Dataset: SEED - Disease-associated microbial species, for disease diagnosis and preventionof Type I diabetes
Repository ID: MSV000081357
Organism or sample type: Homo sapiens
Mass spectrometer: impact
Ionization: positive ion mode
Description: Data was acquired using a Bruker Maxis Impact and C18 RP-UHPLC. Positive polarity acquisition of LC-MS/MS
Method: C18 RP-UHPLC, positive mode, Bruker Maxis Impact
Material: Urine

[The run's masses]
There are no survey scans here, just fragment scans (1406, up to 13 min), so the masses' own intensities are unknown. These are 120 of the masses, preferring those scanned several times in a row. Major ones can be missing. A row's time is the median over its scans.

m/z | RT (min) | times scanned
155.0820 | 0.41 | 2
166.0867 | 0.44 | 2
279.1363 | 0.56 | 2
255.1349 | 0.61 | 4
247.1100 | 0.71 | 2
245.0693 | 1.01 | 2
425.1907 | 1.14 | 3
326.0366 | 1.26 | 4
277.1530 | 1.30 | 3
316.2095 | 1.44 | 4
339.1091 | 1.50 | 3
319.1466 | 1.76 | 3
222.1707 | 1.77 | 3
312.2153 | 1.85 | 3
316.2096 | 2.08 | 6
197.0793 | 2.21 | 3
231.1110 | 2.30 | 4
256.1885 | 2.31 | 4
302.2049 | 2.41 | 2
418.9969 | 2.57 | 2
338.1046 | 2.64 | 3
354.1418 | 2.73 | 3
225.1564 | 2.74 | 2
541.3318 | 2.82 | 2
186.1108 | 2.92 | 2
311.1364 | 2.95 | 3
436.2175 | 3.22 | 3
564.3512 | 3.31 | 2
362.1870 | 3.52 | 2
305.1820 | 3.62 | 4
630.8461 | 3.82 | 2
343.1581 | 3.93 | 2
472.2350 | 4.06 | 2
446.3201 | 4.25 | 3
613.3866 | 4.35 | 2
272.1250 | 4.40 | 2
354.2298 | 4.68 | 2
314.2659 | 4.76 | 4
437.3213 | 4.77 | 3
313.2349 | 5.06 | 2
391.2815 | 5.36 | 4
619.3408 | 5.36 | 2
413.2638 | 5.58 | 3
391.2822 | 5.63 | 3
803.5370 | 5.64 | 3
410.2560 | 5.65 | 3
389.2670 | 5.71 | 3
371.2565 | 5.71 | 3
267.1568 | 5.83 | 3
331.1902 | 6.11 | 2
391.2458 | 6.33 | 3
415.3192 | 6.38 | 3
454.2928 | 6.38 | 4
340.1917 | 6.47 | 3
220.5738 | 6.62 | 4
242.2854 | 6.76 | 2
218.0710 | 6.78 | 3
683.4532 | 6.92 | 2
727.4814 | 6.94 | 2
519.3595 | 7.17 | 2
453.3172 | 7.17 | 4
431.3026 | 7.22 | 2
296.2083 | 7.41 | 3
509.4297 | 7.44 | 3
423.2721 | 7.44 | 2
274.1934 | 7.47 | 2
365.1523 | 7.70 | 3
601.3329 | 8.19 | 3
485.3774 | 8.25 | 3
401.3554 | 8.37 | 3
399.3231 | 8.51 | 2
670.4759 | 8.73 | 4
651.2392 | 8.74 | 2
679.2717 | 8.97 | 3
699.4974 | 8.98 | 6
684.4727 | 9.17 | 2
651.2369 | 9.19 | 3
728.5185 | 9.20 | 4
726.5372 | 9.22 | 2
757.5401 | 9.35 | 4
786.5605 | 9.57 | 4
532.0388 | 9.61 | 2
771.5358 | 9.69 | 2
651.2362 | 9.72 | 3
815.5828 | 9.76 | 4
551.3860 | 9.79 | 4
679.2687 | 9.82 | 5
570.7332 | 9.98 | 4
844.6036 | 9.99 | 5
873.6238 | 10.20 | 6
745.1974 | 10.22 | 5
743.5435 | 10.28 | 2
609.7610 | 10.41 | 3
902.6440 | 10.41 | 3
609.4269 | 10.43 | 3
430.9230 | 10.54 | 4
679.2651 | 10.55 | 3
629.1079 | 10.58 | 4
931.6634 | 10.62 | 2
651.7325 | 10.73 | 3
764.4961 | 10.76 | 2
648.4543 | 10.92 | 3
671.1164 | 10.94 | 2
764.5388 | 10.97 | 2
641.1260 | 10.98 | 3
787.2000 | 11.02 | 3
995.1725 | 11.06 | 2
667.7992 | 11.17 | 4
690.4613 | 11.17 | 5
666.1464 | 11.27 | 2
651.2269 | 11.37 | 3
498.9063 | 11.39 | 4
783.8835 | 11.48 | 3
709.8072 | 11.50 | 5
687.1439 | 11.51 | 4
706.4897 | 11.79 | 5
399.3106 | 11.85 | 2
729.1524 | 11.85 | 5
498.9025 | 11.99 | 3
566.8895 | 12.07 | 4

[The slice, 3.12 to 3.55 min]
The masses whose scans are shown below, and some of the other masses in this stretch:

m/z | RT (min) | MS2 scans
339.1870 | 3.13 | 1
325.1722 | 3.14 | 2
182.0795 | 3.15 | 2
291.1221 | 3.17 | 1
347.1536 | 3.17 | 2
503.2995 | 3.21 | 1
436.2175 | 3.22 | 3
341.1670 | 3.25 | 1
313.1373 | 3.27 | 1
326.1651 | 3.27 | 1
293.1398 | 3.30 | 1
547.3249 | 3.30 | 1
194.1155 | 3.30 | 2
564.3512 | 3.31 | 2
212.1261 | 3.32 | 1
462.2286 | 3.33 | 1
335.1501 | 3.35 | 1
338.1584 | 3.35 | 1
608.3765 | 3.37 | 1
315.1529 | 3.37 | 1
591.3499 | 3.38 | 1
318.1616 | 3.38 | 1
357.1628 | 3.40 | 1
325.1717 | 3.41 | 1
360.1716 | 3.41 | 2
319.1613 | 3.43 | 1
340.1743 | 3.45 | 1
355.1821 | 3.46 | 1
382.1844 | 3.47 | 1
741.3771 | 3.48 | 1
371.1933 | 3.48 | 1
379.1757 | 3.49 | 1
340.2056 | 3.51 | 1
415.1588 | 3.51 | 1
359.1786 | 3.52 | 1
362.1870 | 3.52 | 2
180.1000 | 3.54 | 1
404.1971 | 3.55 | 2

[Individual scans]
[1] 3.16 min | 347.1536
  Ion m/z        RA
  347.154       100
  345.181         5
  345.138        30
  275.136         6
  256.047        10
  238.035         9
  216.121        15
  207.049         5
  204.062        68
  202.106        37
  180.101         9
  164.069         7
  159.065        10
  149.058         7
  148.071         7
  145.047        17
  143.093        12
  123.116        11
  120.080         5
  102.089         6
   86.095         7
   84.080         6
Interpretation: By mass alone: 86.095 C5H12N+, 84.080 C5H10N+.

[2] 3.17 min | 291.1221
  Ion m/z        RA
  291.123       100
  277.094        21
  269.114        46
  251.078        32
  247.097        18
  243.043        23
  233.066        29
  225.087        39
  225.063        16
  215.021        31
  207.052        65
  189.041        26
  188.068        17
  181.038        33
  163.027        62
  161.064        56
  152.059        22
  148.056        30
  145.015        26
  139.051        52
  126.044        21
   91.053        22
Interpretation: Probably not a sample metabolite as such: calcium adduct ion, CaC13H24O3Na+. Estimated probability 0.64.

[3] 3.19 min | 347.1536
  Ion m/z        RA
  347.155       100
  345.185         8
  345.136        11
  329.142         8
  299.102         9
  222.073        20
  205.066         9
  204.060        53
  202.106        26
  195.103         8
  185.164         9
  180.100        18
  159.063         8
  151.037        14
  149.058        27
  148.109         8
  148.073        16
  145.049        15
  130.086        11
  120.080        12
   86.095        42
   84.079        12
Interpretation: Neutral losses: H2O to 329.142. By mass alone: 86.095 C5H12N+, 84.079 C5H10N+. Commonly read as 86.095 (leucine or isoleucine immonium), 84.079 (lysine or pipecolate immonium), though other structures fit.

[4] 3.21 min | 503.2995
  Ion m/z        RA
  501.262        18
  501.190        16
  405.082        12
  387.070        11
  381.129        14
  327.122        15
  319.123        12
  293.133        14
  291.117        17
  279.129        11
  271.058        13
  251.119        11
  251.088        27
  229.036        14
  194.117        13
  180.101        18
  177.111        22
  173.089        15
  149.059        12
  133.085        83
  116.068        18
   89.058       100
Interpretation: [M+H]+ of C22H46O12, probably undecaethylene glycol, OCCOCCOCCOCCOCCOCCOCCOCCOCCOCCOCCO. Estimated probability 0.82.
Assigned peaks: 319.123: C10H23O11+ (loss of C12H24O); 251.088: C13H15O5+; 229.036: C9H9O7+; 177.111: C8H17O4+; 149.059: C9H9O2+; 133.085: C6H13O3+; 89.058: C4H9O2+
Ranked candidates for C22H46O12 [M+H]+: 82% undecaethylene glycol, OCCOCCOCCOCCOCCOCCOCCOCCOCCOCCOCCO; 18% something else

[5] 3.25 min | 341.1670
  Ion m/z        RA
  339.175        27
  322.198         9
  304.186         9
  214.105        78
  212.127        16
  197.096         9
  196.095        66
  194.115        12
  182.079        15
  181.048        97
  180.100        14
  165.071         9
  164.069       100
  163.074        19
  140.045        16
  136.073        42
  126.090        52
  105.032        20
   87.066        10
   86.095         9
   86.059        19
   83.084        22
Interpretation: Neutral losses: C5H7NO3 to 212.127. By mass alone: 86.095 C5H12N+, 86.059 C4H8NO+, 83.084 C6H11+.

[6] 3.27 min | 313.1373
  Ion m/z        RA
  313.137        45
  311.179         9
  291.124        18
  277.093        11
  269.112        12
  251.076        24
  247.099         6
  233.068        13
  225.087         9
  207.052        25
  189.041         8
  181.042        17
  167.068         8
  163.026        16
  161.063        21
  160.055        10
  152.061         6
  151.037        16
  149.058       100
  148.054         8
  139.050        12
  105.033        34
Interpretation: Probably not a sample metabolite as such: calcium adduct ion, CaC14H27NO2S+. Estimated probability 0.50.

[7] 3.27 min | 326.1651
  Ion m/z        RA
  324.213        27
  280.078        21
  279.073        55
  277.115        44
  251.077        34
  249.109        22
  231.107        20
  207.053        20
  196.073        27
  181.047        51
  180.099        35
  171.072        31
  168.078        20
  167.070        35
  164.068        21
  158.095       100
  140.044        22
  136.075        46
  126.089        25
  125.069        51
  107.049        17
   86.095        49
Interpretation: By mass alone: 86.095 C5H12N+. Commonly read as 86.095 (leucine or isoleucine immonium), though other structures fit.

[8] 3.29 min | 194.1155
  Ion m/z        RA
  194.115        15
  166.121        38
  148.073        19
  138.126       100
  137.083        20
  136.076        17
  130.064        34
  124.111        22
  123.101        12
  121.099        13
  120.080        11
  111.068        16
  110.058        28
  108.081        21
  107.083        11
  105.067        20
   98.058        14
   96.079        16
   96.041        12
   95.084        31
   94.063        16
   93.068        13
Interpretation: Best ion formula, uncertain: C11H16NO2+. Estimated probability 0.74.
Assigned peaks: 194.115: precursor; 166.121: C10H16NO+ (loss of CO); 138.126: C9H16N+ (loss of C2O2); 136.076: C8H10NO+ (loss of C3H6O); 130.064: C9H8N+; 124.111: C8H14N+ (loss of C3H2O2); 121.099: C9H13+ (loss of C2H3NO2); 120.080: C8H10N+ (loss of C3H6O2); 110.058: C6H8NO+ (loss of C5H8O); 108.081: C7H10N+ (loss of C4H6O2); 107.083: C8H11+ (loss of C3H5NO2); 98.058: C5H8NO+ (loss of C6H8O); 96.079: C6H10N+ (loss of C5H6O2); 95.084: C7H11+ (loss of C4H5NO2); 94.063: C6H8N+ (loss of C5H8O2); 93.068: C7H9+ (loss of C4H7NO2)

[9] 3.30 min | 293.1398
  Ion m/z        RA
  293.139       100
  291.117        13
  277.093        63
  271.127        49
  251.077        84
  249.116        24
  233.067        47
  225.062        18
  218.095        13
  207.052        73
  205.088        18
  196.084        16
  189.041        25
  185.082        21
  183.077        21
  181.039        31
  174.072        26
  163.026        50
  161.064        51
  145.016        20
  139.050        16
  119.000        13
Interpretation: Probably not a sample metabolite as such: calcium adduct ion, CaC15H25O3+. Estimated probability 0.55.

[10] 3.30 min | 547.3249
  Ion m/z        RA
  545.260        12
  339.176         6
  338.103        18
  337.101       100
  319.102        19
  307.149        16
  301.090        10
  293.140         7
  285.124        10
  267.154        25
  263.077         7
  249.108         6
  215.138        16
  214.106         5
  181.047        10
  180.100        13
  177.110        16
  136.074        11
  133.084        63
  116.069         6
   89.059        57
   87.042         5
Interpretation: Ion formula C24H51O13+; adduct and structure open.

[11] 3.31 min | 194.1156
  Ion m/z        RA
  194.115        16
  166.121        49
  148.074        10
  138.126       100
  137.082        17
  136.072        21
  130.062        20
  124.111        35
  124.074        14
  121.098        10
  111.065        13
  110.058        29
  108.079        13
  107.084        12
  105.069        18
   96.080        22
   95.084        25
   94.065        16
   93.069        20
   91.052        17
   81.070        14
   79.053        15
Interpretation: Best ion formula, uncertain: C11H16NO2+. Estimated probability 0.74.
Assigned peaks: 194.115: precursor; 166.121: C10H16NO+ (loss of CO); 148.074: C9H10NO+ (loss of C2H6O); 138.126: C9H16N+ (loss of C2O2); 124.111: C8H14N+ (loss of C3H2O2); 124.074: C7H10NO+ (loss of C4H6O); 110.058: C6H8NO+ (loss of C5H8O); 108.079: C7H10N+ (loss of C4H6O2); 107.084: C8H11+ (loss of C3H5NO2); 105.069: C8H9+ (loss of C3H7NO2); 96.080: C6H10N+ (loss of C5H6O2); 95.084: C7H11+ (loss of C4H5NO2); 94.065: C6H8N+ (loss of C5H8O2); 93.069: C7H9+ (loss of C4H7NO2); 91.052: C7H7+ (loss of C4H9NO2); 81.070: C6H9+ (loss of C5H7NO2); 79.053: C6H7+ (loss of C5H9NO2)

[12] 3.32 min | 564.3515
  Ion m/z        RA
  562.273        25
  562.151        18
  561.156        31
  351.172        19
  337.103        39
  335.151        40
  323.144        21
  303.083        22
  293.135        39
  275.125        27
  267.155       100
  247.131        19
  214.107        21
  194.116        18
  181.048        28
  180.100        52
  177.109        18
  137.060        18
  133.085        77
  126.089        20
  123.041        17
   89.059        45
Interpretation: Ion formula C24H54NO13+; adduct and structure open. Estimated probability 0.93. Likely class: Organooxygen compounds. This scan alone may not settle the call.
Assigned peaks: 275.125: C16H19O4+; 247.131: C15H19O3+; 214.107: C10H16NO4+; 194.116: C11H16NO2+; 181.048: C9H9O4+; 180.100: C10H14NO2+; 137.060: C8H9O2+; 133.085: C6H13O3+; 89.059: C4H9O2+

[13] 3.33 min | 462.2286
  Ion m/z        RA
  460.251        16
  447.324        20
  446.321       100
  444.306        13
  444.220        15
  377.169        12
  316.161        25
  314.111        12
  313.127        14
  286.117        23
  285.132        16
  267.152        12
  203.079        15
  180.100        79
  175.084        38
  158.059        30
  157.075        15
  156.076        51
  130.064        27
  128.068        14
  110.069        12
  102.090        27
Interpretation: Best ion formula, uncertain: C21H36NO10+. This scan alone may not settle the call. Estimated probability 0.87.
Assigned peaks: 444.220: C21H34NO9+ (loss of H2O); 316.161: C11H26NO9+ (loss of C10H10O); 314.111: C10H20NO10+ (loss of C11H16); 313.127: C15H21O7+ (loss of C6H15NO3); 285.132: C14H21O6+ (loss of C7H15NO4); 180.100: C10H14NO2+; 158.059: C10H8NO+; 130.064: C9H8N+; 128.068: C6H10NO2+; 102.090: C5H12NO+

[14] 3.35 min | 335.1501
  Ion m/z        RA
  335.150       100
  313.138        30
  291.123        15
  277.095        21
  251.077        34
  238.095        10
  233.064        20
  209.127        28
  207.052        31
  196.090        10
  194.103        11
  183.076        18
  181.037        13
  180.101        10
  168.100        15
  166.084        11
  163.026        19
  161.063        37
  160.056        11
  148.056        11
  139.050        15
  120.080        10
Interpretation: Probably not a sample metabolite as such: calcium adduct ion, CaC15H25N3O3+. Estimated probability 0.64.

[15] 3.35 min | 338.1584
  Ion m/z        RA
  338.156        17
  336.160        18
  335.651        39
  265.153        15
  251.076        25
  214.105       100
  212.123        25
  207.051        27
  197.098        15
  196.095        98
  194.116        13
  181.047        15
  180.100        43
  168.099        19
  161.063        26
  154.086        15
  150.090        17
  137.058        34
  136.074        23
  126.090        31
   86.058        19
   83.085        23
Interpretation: Best ion formula, uncertain: C17H24NO6+. Estimated probability 0.53.
Assigned peaks: 338.156: precursor; 214.105: C10H16NO4+ (loss of C7H8O2); 196.095: C10H14NO3+ (loss of C7H10O3); 194.116: C11H16NO2+ (loss of C6H8O4); 181.047: C9H9O4+ (loss of C8H15NO2); 180.100: C10H14NO2+ (loss of C7H10O4); 154.086: C8H12NO2+ (loss of C9H12O4); 150.090: C9H12NO+ (loss of C8H12O5); 137.058: C8H9O2+; 136.074: C8H10NO+; 126.090: C7H12NO+; 86.058: C4H8NO+; 83.085: C6H11+

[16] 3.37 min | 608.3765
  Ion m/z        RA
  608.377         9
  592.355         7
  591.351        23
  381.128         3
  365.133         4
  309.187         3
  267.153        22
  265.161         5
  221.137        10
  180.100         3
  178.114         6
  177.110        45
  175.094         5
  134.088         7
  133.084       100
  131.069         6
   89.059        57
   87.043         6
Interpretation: [M+NH4]+ of C26H54O14; best candidate, uncertain: HO-PEG13-OH, OCCOCCOCCOCCOCCOCCOCCOCCOCCOCCOCCOCCOCCO. This scan alone may not settle the call. Estimated probability 0.65.
Assigned peaks: 608.377: precursor; 591.351: C26H55O14+ (loss of NH3); 265.161: C12H25O6+; 221.137: C10H21O5+; 177.110: C8H17O4+; 175.094: C8H15O4+; 133.084: C6H13O3+; 131.069: C6H11O3+; 89.059: C4H9O2+; 87.043: C4H7O2+
Ranked candidates for C26H54O14 [M+NH4]+: 65% HO-PEG13-OH, OCCOCCOCCOCCOCCOCCOCCOCCOCCOCCOCCOCCOCCO; 35% something else

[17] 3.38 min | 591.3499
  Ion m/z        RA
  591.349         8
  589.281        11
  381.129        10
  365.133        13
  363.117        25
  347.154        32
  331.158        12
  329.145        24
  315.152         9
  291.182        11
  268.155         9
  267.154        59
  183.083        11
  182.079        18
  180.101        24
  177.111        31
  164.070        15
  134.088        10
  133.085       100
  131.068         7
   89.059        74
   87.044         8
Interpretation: Appears at about the same time as scan 16, and the two masses fit one molecule, C26H54O14, as [M+NH4]+ there and [M+H]+ here. [M+H]+ of C26H54O14; best candidate, uncertain: HO-PEG13-OH, OCCOCCOCCOCCOCCOCCOCCOCCOCCOCCOCCOCCOCCO. Estimated probability 0.58. Likely class: Organooxygen compounds.
Assigned peaks: 347.154: C12H27O11+; 331.158: C12H27O10+; 329.145: C12H25O10+; 291.182: C14H27O6+; 177.111: C8H17O4+; 133.085: C6H13O3+; 89.059: C4H9O2+; 87.044: C4H7O2+
Ranked candidates for C26H54O14 [M+H]+: 58% HO-PEG13-OH, OCCOCCOCCOCCOCCOCCOCCOCCOCCOCCOCCOCCOCCO; 42% something else

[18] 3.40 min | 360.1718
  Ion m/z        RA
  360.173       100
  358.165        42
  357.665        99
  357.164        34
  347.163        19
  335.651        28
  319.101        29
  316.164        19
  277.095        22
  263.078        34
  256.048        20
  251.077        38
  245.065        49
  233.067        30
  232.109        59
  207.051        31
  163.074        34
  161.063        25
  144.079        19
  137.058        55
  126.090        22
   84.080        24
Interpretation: Likely metal adduct ion. Estimated probability 0.55.

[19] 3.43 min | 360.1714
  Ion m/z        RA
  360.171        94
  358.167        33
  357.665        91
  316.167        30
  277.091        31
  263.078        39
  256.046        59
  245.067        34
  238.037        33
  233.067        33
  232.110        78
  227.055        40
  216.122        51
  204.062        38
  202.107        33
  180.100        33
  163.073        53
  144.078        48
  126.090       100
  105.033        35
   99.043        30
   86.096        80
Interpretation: By mass alone: 86.096 C5H12N+. Commonly read as 86.096 (leucine or isoleucine immonium), though other structures fit.

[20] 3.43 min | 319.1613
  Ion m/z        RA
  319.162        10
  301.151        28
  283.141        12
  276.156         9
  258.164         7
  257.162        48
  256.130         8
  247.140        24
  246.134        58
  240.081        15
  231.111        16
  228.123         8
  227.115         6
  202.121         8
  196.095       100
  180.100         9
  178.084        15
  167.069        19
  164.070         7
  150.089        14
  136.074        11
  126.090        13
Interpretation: C17H23N2O4+; most likely C17H22N2O4 as [M+H]+. No structure assigned. Estimated probability 0.88.
Assigned peaks: 319.162: precursor; 301.151: C17H21N2O3+ (loss of H2O); 283.141: C17H19N2O2+ (loss of 2 H2O); 276.156: C16H22NO3+ (loss of HNCO); 256.130: C16H18NO2+ (loss of CH5NO2); 231.111: C13H15N2O2+ (loss of C4H8O2); 228.123: C11H18NO4+ (loss of C6H5N); 202.121: C13H16NO+ (loss of C4H7NO3); 196.095: C10H14NO3+ (loss of C7H9NO); 180.100: C10H14NO2+ (loss of C7H9NO2); 178.084: C10H12NO2+ (loss of C7H11NO2); 167.069: C9H11O3+ (loss of C8H12N2O); 164.070: C9H10NO2+ (loss of C8H13NO2); 150.089: C9H12NO+ (loss of C8H11NO3); 136.074: C8H10NO+ (loss of C9H13NO3); 126.090: C7H12NO+ (loss of C10H11NO3)

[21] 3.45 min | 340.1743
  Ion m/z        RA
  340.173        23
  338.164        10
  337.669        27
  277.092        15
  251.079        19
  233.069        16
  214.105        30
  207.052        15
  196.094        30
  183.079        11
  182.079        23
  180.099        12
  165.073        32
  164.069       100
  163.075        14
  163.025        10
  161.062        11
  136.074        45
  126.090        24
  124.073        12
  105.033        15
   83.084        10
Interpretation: By mass alone: 83.084 C6H11+.

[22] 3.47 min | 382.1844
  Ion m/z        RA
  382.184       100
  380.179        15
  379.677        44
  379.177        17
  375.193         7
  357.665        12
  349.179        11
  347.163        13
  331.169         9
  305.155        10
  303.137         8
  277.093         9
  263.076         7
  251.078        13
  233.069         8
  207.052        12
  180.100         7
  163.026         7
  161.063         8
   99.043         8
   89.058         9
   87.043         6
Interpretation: By mass alone: 89.058 C4H9O2+, 87.043 C4H7O2+. Commonly read as 89.058 (polyethylene glycol unit), though other structures fit.

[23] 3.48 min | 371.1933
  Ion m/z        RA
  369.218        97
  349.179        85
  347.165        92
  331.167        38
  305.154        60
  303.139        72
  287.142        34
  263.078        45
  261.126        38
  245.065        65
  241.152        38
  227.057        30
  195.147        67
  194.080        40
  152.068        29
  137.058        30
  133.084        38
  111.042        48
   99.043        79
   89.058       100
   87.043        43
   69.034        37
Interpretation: By mass alone: 89.058 C4H9O2+, 87.043 C4H7O2+. Commonly read as 89.058 (polyethylene glycol unit), though other structures fit.

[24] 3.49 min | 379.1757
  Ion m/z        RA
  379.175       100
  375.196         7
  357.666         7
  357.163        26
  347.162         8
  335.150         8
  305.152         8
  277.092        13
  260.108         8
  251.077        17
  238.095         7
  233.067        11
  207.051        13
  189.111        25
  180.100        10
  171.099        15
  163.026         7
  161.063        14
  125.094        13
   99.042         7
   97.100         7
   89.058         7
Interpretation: By mass alone: 97.100 C7H13+, 89.058 C4H9O2+. Commonly read as 89.058 (polyethylene glycol unit), though other structures fit.

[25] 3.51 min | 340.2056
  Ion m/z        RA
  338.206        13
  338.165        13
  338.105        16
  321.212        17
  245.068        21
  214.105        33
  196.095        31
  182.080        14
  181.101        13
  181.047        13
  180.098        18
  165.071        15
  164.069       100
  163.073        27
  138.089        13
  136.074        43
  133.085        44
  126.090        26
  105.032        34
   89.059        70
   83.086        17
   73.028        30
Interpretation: Tentatively the lipid CAR 9:0;O (C16H31NO5, [M+Na]+). This ion alone may not settle the call. Estimated probability 0.54.
Assigned peaks: 196.095: C8H15NNaO3+ (loss of C8H16O2); 181.101: C14H13+; 180.098: C8H15NNaO2+ (loss of C8H16O3); 163.073: C8H12NaO2+ (loss of C8H19NO3); 133.085: C6H13O3+; 89.059: C4H9O2+; 83.086: C6H11+; 73.028: C3H5O2+

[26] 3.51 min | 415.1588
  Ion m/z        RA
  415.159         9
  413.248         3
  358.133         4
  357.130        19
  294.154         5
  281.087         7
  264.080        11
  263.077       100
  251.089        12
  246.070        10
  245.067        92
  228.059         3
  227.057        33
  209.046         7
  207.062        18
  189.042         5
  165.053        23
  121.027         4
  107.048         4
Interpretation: Tentative formulas, best first: C20H23N4O6+ 0.17.

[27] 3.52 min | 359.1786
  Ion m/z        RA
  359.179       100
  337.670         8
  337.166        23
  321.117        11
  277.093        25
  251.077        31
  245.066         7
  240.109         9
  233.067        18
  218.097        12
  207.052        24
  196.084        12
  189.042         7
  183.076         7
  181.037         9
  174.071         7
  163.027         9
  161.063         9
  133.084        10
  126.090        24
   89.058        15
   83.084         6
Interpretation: Best ion formula, uncertain: C19H28NaO5+. This ion alone may not settle the call. Some main peaks are unassigned, so the spectrum may be mixed.

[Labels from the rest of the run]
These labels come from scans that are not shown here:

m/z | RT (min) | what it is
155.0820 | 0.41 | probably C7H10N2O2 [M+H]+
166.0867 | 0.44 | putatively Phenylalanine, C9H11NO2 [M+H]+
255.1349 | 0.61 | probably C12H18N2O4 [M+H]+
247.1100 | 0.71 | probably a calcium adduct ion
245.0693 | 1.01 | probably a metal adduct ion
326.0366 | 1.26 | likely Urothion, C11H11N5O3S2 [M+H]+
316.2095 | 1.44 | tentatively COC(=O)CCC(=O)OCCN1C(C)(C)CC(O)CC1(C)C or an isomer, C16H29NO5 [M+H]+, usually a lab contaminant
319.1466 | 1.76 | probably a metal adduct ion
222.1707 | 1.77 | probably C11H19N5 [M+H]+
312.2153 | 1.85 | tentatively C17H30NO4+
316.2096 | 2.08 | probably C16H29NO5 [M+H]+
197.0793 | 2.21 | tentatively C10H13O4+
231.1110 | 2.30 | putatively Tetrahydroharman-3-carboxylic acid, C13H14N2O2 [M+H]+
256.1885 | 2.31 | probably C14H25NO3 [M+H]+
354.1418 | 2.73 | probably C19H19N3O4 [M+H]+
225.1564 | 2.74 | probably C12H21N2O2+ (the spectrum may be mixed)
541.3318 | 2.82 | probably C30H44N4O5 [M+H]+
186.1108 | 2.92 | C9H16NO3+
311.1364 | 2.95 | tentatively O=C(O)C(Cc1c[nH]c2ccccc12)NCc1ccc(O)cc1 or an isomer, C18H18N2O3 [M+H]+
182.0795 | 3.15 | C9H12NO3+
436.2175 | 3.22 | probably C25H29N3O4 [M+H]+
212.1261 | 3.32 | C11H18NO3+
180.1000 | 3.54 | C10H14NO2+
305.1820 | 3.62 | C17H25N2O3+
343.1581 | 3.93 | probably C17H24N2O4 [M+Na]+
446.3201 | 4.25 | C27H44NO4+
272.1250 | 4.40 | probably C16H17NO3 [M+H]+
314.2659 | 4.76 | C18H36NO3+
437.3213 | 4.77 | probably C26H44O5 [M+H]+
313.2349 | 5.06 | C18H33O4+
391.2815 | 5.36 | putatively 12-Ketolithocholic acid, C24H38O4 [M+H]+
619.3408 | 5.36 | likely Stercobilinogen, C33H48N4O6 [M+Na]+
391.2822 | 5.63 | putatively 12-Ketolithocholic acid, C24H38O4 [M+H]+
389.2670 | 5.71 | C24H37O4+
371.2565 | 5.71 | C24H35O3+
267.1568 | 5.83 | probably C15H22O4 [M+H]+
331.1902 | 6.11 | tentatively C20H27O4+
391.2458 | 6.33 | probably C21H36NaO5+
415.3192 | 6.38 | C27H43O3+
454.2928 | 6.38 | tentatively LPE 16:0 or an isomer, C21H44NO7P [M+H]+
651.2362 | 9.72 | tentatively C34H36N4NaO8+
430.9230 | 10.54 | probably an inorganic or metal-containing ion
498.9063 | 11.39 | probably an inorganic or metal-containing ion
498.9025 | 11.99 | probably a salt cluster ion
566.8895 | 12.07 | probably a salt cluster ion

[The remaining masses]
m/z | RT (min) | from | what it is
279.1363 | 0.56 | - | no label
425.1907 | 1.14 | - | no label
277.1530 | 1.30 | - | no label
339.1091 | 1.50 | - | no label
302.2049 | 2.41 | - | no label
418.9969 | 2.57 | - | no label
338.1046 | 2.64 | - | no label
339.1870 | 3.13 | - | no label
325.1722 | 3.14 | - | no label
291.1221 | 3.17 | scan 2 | probably a calcium adduct ion, in a PEG-type series, so probably a contaminant
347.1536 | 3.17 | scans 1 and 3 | no label
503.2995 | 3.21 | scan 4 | likely undecaethylene glycol, C22H46O12 [M+H]+, usually a lab contaminant
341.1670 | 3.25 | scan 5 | no label
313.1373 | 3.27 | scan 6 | probably a calcium adduct ion, in a PEG-type series, so probably a contaminant
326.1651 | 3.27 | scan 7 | no label
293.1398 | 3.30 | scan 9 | probably a calcium adduct ion
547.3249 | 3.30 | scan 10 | probably C24H51O13+, in a PEG-type series, so probably a contaminant
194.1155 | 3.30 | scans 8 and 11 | tentatively C11H16NO2+
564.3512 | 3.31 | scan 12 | probably C24H54NO13+
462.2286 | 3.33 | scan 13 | tentatively C21H36NO10+
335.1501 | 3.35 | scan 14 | probably a calcium adduct ion, in a PEG-type series, so probably a contaminant
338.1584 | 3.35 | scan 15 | tentatively C17H24NO6+, in a PEG-type series, so probably a contaminant
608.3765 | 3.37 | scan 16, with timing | probably [M+NH4]+ of the molecule that gives 591.3499 (tentatively HO-PEG13-OH), usually a lab contaminant
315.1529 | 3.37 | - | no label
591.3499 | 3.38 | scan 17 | tentatively HO-PEG13-OH, C26H54O14 [M+H]+, usually a lab contaminant
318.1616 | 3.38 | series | likely an ethoxylated polymer, one of a series 44.026 Da apart in neutral mass
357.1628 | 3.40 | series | likely an ethoxylated polymer, one of a series 44.026 Da apart in neutral mass
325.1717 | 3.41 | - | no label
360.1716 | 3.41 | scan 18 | probably a metal adduct ion, in a PEG-type series, so probably a contaminant
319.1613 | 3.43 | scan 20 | probably C17H22N2O4 [M+H]+
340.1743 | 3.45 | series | likely an ethoxylated polymer, one of a series 44.026 Da apart in neutral mass
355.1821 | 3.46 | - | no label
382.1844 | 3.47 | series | likely an ethoxylated polymer, one of a series 44.026 Da apart in neutral mass
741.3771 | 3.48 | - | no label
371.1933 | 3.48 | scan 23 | no label
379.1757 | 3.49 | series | likely an ethoxylated polymer, one of a series 44.026 Da apart in neutral mass
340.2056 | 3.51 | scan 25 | tentatively CAR 9:0;O, C16H31NO5 [M+Na]+
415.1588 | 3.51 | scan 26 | no label
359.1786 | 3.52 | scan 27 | tentatively C19H28NaO5+ (the spectrum may be mixed)
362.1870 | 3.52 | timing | probably [M+2Na-H]+ of the molecule that gives 340.2056 (tentatively CAR 9:0;O)
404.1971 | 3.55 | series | likely an ethoxylated polymer, one of a series 44.026 Da apart in neutral mass
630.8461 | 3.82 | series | likely an ethoxylated polymer, one of a series 44.026 Da apart in neutral mass
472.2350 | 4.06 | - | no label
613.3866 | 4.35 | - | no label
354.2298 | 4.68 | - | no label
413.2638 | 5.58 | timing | probably [M+Na]+ of the molecule that gives 391.2822 (putatively 12-Ketolithocholic acid)
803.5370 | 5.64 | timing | probably [2M+Na]+ of the molecule that gives 391.2822 (putatively 12-Ketolithocholic acid)
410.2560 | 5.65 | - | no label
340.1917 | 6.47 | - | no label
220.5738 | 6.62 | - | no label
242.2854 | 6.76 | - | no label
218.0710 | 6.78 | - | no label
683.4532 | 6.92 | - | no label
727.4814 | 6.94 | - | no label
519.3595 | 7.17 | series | likely an ethoxylated polymer, one of a series 44.026 Da apart in neutral mass
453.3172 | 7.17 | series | likely an ethoxylated polymer, one of a series 44.026 Da apart in neutral mass
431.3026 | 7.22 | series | likely an ethoxylated polymer, one of a series 44.026 Da apart in neutral mass
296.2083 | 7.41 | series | likely an ethoxylated polymer, one of a series 44.026 Da apart in neutral mass
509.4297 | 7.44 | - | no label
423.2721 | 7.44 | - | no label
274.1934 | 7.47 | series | likely an ethoxylated polymer, one of a series 44.026 Da apart in neutral mass
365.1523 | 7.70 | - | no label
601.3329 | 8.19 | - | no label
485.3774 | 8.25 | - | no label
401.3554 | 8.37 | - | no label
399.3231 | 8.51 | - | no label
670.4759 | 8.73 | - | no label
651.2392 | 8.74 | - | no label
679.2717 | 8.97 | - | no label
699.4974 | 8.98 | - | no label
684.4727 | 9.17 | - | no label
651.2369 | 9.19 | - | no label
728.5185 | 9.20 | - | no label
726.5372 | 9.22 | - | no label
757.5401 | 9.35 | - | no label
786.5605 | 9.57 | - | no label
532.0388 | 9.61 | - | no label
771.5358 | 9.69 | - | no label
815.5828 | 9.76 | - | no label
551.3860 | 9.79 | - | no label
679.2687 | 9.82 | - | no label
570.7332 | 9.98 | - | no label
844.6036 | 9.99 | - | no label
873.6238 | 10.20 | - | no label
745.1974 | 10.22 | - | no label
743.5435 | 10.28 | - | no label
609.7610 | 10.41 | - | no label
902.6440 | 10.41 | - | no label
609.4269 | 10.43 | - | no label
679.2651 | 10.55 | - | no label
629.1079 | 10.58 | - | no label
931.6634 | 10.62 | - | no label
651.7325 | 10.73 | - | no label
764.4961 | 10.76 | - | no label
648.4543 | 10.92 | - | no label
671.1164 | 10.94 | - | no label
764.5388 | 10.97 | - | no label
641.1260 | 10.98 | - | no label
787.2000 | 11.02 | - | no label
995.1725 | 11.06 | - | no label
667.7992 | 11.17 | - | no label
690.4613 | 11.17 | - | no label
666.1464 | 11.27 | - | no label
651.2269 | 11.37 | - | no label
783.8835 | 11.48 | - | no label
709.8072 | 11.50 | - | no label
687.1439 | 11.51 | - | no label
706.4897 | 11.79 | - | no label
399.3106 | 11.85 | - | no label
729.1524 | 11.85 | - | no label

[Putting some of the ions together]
- At 3.38 min, 2 masses probably come from one molecule, tentatively HO-PEG13-OH (C26H54O14), usually a lab contaminant: 591.3499 [M+H]+ and 608.3765 [M+NH4]+.
- At 3.51 min, 2 masses probably come from one molecule, tentatively CAR 9:0;O (C16H31NO5): 340.2056 [M+Na]+ and 362.1870 [M+2Na-H]+.
- At 5.63 min, 3 masses probably come from one molecule, putatively 12-Ketolithocholic acid (C24H38O4): 391.2822 [M+H]+, 413.2638 [M+Na]+ and 803.5370 [2M+Na]+.